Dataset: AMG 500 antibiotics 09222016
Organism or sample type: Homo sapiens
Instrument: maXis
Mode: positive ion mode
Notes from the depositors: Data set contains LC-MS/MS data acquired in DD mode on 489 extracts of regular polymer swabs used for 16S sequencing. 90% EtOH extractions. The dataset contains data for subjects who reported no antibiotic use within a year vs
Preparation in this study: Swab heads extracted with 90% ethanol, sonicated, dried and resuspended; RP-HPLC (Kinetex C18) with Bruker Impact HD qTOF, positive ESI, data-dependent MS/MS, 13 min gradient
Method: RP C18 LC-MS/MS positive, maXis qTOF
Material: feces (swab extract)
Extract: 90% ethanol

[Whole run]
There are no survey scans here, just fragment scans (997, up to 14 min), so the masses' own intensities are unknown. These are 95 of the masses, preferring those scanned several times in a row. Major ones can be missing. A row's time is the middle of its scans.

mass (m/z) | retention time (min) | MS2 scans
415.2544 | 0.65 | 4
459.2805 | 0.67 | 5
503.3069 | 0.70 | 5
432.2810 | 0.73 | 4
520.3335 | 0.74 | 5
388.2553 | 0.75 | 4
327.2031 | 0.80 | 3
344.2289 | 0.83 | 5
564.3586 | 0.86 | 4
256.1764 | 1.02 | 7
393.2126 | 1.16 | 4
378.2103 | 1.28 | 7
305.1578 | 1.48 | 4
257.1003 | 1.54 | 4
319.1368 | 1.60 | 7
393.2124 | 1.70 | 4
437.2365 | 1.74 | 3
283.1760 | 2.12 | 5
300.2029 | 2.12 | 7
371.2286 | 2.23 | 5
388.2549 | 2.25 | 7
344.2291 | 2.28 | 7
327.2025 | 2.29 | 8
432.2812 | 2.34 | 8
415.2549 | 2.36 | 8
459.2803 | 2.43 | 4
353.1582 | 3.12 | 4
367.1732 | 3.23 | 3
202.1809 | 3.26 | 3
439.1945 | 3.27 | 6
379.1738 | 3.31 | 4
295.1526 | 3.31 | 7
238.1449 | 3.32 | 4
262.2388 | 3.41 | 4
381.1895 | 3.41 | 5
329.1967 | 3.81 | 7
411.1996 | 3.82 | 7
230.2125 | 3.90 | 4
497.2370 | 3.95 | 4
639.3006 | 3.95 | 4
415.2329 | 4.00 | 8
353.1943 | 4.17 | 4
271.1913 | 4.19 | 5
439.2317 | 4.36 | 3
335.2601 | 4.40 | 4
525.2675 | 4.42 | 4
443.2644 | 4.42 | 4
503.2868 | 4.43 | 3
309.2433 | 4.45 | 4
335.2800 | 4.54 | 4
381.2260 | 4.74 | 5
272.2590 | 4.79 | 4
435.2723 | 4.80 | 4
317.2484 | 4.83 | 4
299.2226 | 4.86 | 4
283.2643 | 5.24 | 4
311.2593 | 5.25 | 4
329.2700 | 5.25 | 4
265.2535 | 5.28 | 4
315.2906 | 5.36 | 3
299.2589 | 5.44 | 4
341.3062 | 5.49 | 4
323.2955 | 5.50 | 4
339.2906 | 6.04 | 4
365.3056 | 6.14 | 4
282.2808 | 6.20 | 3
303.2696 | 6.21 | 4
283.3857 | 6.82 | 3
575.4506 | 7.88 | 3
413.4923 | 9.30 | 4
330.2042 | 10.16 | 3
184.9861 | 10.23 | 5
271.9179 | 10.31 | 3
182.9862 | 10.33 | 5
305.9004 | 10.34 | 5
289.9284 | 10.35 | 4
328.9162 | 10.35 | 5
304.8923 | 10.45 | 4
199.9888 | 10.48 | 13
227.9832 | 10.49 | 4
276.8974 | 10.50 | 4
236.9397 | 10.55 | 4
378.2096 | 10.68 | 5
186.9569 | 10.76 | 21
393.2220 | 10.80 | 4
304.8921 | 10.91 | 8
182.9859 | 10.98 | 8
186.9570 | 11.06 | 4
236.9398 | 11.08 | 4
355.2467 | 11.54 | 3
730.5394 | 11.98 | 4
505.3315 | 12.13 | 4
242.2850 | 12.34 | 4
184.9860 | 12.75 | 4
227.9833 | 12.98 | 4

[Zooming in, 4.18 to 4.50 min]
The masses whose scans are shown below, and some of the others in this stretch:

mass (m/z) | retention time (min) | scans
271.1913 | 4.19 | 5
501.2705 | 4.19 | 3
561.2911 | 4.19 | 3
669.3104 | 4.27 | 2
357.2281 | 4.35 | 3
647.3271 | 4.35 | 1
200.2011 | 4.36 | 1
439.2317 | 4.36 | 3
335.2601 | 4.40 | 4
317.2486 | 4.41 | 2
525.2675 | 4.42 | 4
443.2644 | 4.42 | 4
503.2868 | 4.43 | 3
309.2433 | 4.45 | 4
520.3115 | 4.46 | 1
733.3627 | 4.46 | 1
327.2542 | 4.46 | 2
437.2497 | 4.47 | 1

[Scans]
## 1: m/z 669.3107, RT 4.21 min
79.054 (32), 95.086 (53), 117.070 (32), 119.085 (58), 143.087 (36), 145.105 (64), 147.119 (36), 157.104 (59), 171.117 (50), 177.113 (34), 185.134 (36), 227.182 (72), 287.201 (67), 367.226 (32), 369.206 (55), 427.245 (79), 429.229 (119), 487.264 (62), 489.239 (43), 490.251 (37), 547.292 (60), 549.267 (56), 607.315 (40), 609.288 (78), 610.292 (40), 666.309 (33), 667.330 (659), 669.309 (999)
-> Tentative composition C31H50NaO14+. This scan alone may not settle the call.

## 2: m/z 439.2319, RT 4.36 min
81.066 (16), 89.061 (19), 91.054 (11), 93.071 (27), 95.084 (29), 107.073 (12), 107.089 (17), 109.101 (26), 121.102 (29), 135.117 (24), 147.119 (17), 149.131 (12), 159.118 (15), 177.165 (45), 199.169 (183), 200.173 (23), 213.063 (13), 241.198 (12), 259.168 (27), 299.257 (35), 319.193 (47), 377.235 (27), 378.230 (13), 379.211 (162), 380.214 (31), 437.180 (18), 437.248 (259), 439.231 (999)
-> Tentative composition C21H36NaO8+. This scan alone may not settle the call.
Fragment ions: 89.061 = C4H9O2+; 91.054 = C7H7+; 109.101 = C8H13+; 121.102 = C9H13+; 135.117 = C10H15+; 159.118 = C12H15+; 177.165 = C13H21+; 199.169 = C12H23O2+; 259.168 = C15H24NaO2+; 299.257 = C18H35O3+; 439.231 = C21H36NaO8+ (precursor)

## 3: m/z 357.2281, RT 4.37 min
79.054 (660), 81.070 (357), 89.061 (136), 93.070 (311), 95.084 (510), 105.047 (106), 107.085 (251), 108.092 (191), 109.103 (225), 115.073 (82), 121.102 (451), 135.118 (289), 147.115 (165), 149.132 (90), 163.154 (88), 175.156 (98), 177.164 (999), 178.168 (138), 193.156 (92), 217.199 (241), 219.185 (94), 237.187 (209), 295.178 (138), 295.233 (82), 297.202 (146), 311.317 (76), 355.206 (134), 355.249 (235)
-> Tentative composition C19H33O6+. This scan alone may not settle the call.
Possible structures for C19H34O7 [M+H-H2O]+ (probability): CC1=C(CCC(C)OC2OC(CO)C(O)C(O)C2O)C(C)(C)CC(O)C1: 0.25; other: 0.75
Fragment ions: 79.054 = C6H7+; 81.070 = C6H9+; 93.070 = C7H9+; 107.085 = C8H11+; 121.102 = C9H13+; 149.132 = C11H17+; 177.164 = C13H21+

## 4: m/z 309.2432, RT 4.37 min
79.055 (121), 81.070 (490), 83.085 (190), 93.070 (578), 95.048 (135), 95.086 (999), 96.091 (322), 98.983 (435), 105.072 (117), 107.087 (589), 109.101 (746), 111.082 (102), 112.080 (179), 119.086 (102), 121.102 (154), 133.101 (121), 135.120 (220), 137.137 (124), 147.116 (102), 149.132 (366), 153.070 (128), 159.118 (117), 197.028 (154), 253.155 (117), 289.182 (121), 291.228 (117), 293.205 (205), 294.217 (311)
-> Tentative composition C19H33O3+.
Fragment ions: 81.070 = C6H9+; 83.085 = C6H11+; 93.070 = C7H9+; 95.048 = C6H7O+; 95.086 = C7H11+; 107.087 = C8H11+; 109.101 = C8H13+; 119.086 = C9H11+; 121.102 = C9H13+; 133.101 = C10H13+; 147.116 = C11H15+; 149.132 = C11H17+; 159.118 = C12H15+

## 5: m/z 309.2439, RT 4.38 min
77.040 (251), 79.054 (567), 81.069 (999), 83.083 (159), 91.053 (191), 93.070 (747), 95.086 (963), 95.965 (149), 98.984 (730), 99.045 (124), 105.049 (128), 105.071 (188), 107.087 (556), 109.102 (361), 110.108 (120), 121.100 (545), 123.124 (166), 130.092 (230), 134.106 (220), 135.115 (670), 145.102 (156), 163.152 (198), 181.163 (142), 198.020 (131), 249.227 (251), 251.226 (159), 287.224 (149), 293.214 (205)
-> Tentative composition C19H33O3+.

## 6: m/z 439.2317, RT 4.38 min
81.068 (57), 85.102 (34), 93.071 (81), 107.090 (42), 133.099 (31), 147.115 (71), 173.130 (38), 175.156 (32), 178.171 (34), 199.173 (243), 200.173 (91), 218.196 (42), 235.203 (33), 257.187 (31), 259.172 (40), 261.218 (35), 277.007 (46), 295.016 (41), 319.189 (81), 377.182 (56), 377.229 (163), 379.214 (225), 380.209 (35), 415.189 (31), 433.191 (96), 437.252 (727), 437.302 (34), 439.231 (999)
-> Composition C21H36NaO8+; not identified further. This scan alone may not settle the call.

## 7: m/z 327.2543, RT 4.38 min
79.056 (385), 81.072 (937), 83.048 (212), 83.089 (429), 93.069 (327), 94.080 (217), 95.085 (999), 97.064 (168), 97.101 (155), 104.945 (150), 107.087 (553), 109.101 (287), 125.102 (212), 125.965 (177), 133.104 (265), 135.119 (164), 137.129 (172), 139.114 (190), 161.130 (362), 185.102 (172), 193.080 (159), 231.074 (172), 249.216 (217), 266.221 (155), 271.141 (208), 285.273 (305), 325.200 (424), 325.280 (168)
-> Tentative composition C19H35O4+. Some main peaks are unassigned, so the spectrum may be mixed.

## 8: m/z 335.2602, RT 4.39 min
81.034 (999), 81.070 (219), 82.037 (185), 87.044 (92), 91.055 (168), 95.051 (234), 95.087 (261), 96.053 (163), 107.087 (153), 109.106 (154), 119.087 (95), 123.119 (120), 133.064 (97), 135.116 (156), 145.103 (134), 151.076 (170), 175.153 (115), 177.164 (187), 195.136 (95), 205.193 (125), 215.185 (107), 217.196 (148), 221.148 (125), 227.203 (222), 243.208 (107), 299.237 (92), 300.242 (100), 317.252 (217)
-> Ranked ion formulas (unconfirmed): C21H35O3+, score 0.57; C18H39O3S+, score 0.08. If C21H35O3+: fragments: 299.237 C21H31O+, 217.196 C16H25+, 177.164 C13H21+, 151.076 C9H11O2+, 135.116 C10H15+, 95.087 C7H11+, 91.055 C7H7+, 87.044 C4H7O2+, 81.070 C6H9+, 81.034 C5H5O+.

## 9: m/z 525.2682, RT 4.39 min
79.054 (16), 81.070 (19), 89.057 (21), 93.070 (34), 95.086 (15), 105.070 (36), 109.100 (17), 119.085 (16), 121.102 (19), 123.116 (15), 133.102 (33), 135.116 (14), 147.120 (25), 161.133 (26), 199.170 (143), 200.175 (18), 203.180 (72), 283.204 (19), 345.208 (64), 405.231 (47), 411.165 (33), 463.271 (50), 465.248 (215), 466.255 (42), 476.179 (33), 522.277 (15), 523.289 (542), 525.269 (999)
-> Tentative composition C25H42NaO10+. This ion alone may not settle the call.

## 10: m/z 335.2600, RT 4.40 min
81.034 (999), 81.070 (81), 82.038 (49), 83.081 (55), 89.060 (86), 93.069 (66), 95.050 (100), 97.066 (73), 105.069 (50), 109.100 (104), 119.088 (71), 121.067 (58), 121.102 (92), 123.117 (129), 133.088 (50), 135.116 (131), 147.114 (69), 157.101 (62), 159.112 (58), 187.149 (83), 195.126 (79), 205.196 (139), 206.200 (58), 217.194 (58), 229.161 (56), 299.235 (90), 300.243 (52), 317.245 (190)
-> Tentative composition C21H35O3+. This ion alone may not settle the call.
Fragment ions: 81.034 = C5H5O+; 81.070 = C6H9+; 93.069 = C7H9+; 105.069 = C8H9+; 121.102 = C9H13+; 123.117 = C9H15+; 135.116 = C10H15+; 157.101 = C12H13+; 187.149 = C14H19+; 205.196 = C15H25+; 299.235 = C21H31O+

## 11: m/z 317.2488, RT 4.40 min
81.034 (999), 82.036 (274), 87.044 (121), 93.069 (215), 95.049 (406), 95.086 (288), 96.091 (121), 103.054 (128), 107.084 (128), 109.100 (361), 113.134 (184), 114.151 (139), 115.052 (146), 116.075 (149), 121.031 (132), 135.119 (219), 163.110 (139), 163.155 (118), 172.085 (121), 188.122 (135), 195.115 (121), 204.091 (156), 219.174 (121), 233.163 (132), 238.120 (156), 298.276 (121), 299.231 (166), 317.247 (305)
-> Tentative composition C21H33O2+.

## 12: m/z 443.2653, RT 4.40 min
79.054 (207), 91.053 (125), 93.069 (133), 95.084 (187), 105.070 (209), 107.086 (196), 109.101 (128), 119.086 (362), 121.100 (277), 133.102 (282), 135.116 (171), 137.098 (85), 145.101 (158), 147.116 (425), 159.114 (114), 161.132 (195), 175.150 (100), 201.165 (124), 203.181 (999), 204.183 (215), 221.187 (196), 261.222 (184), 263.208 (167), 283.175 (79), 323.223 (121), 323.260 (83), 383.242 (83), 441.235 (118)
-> Tentative composition C23H39O8+.
Possible structures for C23H38O8 [M+H]+ (probability): Cochliobolin E, CC(=O)OCC1C2C(COC3OC(CO)C(O)C(O)C3O)=C(C)C1(C)CCC2C(C)C: 0.11; other: 0.89
Fragment ions: 79.054 = C6H7+; 91.053 = C7H7+; 105.070 = C8H9+; 107.086 = C8H11+; 109.101 = C8H13+; 119.086 = C9H11+; 133.102 = C10H13+; 135.116 = C10H15+; 145.101 = C11H13+; 147.116 = C11H15+; 161.132 = C12H17+; 201.165 = C15H21+; 203.181 = C15H23+; 261.222 = C18H29O+; 283.175 = C12H27O7+; 323.223 = C19H31O4+; 323.260 = C20H35O3+; 383.242 = C21H35O6+

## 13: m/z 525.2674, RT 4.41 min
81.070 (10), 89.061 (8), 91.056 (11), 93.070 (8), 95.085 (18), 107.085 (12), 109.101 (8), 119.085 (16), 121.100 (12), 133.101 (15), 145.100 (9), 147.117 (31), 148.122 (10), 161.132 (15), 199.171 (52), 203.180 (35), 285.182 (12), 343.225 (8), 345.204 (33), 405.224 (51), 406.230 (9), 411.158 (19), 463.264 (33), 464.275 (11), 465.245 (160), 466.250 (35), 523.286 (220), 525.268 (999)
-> Tentative composition C25H42NaO10+. This ion alone may not settle the call.
Fragment ions: 81.070 = C6H9+; 95.085 = C7H11+; 107.085 = C8H11+; 119.085 = C9H11+; 133.101 = C10H13+; 147.117 = C11H15+; 161.132 = C12H17+; 203.180 = C15H23+; 285.182 = C17H26NaO2+; 345.204 = C19H30NaO4+; 405.224 = C21H34NaO6+; 463.264 = C24H40NaO7+; 465.245 = C23H38NaO8+; 525.268 = C25H42NaO10+ (precursor)

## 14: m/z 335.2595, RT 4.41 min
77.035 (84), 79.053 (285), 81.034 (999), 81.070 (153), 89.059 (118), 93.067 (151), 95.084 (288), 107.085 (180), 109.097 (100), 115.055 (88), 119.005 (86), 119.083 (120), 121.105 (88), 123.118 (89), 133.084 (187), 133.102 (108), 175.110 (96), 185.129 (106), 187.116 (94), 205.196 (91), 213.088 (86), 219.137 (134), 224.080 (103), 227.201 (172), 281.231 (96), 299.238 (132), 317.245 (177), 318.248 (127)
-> Tentative composition C21H35O3+.
Possible structures for C21H34O3 [M+H]+ (probability): CC(=O)C1(O)CCC2C3CCC4CC(O)CCC4(C)C3CCC21C: 0.10; other: 0.90
Fragment ions: 81.034 = C5H5O+; 81.070 = C6H9+; 107.085 = C8H11+; 115.055 = C9H7+; 123.118 = C9H15+; 133.102 = C10H13+; 205.196 = C15H25+; 227.201 = C14H27O2+; 299.238 = C21H31O+; 317.245 = C21H33O2+

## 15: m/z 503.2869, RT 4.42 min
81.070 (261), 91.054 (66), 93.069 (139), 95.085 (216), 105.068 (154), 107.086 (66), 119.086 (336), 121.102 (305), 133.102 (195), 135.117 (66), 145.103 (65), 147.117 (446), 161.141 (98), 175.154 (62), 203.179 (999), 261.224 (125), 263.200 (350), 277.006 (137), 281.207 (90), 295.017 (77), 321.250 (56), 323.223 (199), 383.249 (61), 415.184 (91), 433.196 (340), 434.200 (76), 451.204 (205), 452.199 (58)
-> Losses from the precursor: C6H12O6 to 323.223. Small ions: 147.117 C11H15+, 135.117 C10H15+, 133.102 C10H13+, 121.102 C9H13+, 119.086 C9H11+, 107.086 C8H11+, 95.085 C7H11+, 91.054 C7H7+, 81.070 C6H9+. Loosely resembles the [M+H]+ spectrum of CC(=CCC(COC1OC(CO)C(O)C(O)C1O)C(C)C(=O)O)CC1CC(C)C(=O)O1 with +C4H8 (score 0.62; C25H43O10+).

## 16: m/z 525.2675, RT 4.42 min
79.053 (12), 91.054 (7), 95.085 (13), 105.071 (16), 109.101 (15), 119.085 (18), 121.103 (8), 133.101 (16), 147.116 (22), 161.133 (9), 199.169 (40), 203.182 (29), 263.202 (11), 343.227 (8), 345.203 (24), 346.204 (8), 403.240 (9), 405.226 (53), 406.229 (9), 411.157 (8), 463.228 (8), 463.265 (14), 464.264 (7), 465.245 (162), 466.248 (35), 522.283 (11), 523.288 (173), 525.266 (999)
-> Tentative composition C25H42NaO10+. This ion alone may not settle the call.
Fragment ions: 91.054 = C7H7+; 95.085 = C7H11+; 109.101 = C8H13+; 119.085 = C9H11+; 133.101 = C10H13+; 147.116 = C11H15+; 161.133 = C12H17+; 199.169 = C12H23O2+; 263.202 = C17H27O2+; 345.203 = C19H30NaO4+; 463.228 = C23H36NaO8+; 463.265 = C24H40NaO7+; 465.245 = C23H38NaO8+; 525.266 = C25H42NaO10+ (precursor)

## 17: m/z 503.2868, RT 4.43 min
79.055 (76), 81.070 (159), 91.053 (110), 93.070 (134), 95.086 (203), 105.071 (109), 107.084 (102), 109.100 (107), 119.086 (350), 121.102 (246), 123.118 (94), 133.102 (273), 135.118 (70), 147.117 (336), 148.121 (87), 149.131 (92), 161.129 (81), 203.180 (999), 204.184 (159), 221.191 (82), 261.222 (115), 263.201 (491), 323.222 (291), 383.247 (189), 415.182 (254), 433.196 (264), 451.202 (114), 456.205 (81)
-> Losses from the precursor: C6H12O6 to 323.222. Small ions: 147.117 C11H15+, 135.118 C10H15+, 133.102 C10H13+, 119.086 C9H11+, 95.086 C7H11+, 93.070 C7H9+, 81.070 C6H9+, 79.055 C6H7+.

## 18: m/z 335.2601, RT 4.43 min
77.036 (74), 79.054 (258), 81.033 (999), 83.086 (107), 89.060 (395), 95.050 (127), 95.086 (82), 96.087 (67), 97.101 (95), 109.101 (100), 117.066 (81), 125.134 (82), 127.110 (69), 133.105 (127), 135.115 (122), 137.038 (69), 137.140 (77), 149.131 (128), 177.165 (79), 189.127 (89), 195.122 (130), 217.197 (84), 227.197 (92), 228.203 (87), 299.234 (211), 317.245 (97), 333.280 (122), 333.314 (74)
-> Tentative composition C21H35O3+. This scan alone may not settle the call.
Fragment ions: 79.054 = C6H7+; 81.033 = C5H5O+; 83.086 = C6H11+; 95.086 = C7H11+; 97.101 = C7H13+; 109.101 = C8H13+; 177.165 = C13H21+; 189.127 = C13H17O+

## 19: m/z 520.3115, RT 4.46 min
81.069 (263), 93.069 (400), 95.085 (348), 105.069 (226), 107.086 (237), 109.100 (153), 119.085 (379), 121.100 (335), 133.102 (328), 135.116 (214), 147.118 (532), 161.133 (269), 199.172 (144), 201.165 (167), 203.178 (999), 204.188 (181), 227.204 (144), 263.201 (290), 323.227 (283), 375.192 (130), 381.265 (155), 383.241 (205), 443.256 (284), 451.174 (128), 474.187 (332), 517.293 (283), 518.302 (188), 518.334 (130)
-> Composition C25H46NO10+; not identified further. This scan alone may not settle the call.

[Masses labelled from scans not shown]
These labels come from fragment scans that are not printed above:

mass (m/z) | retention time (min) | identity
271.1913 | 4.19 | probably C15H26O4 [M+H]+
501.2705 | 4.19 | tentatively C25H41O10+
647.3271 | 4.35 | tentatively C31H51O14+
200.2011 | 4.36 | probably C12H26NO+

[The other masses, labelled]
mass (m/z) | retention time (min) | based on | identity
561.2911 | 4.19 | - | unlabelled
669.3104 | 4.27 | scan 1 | tentatively C31H50NaO14+
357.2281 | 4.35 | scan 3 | tentatively C19H33O6+
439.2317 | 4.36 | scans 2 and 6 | tentatively C21H36NaO8+
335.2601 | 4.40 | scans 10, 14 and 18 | tentatively C21H35O3+
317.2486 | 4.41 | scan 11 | tentatively C21H33O2+
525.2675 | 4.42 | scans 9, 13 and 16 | tentatively C25H42NaO10+
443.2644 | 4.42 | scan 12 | tentatively C23H39O8+
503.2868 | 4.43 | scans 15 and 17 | unlabelled
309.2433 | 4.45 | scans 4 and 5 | tentatively C19H33O3+
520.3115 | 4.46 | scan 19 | probably C25H46NO10+
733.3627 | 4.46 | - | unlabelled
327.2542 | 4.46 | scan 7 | tentatively C19H35O4+ (the spectrum may be mixed)
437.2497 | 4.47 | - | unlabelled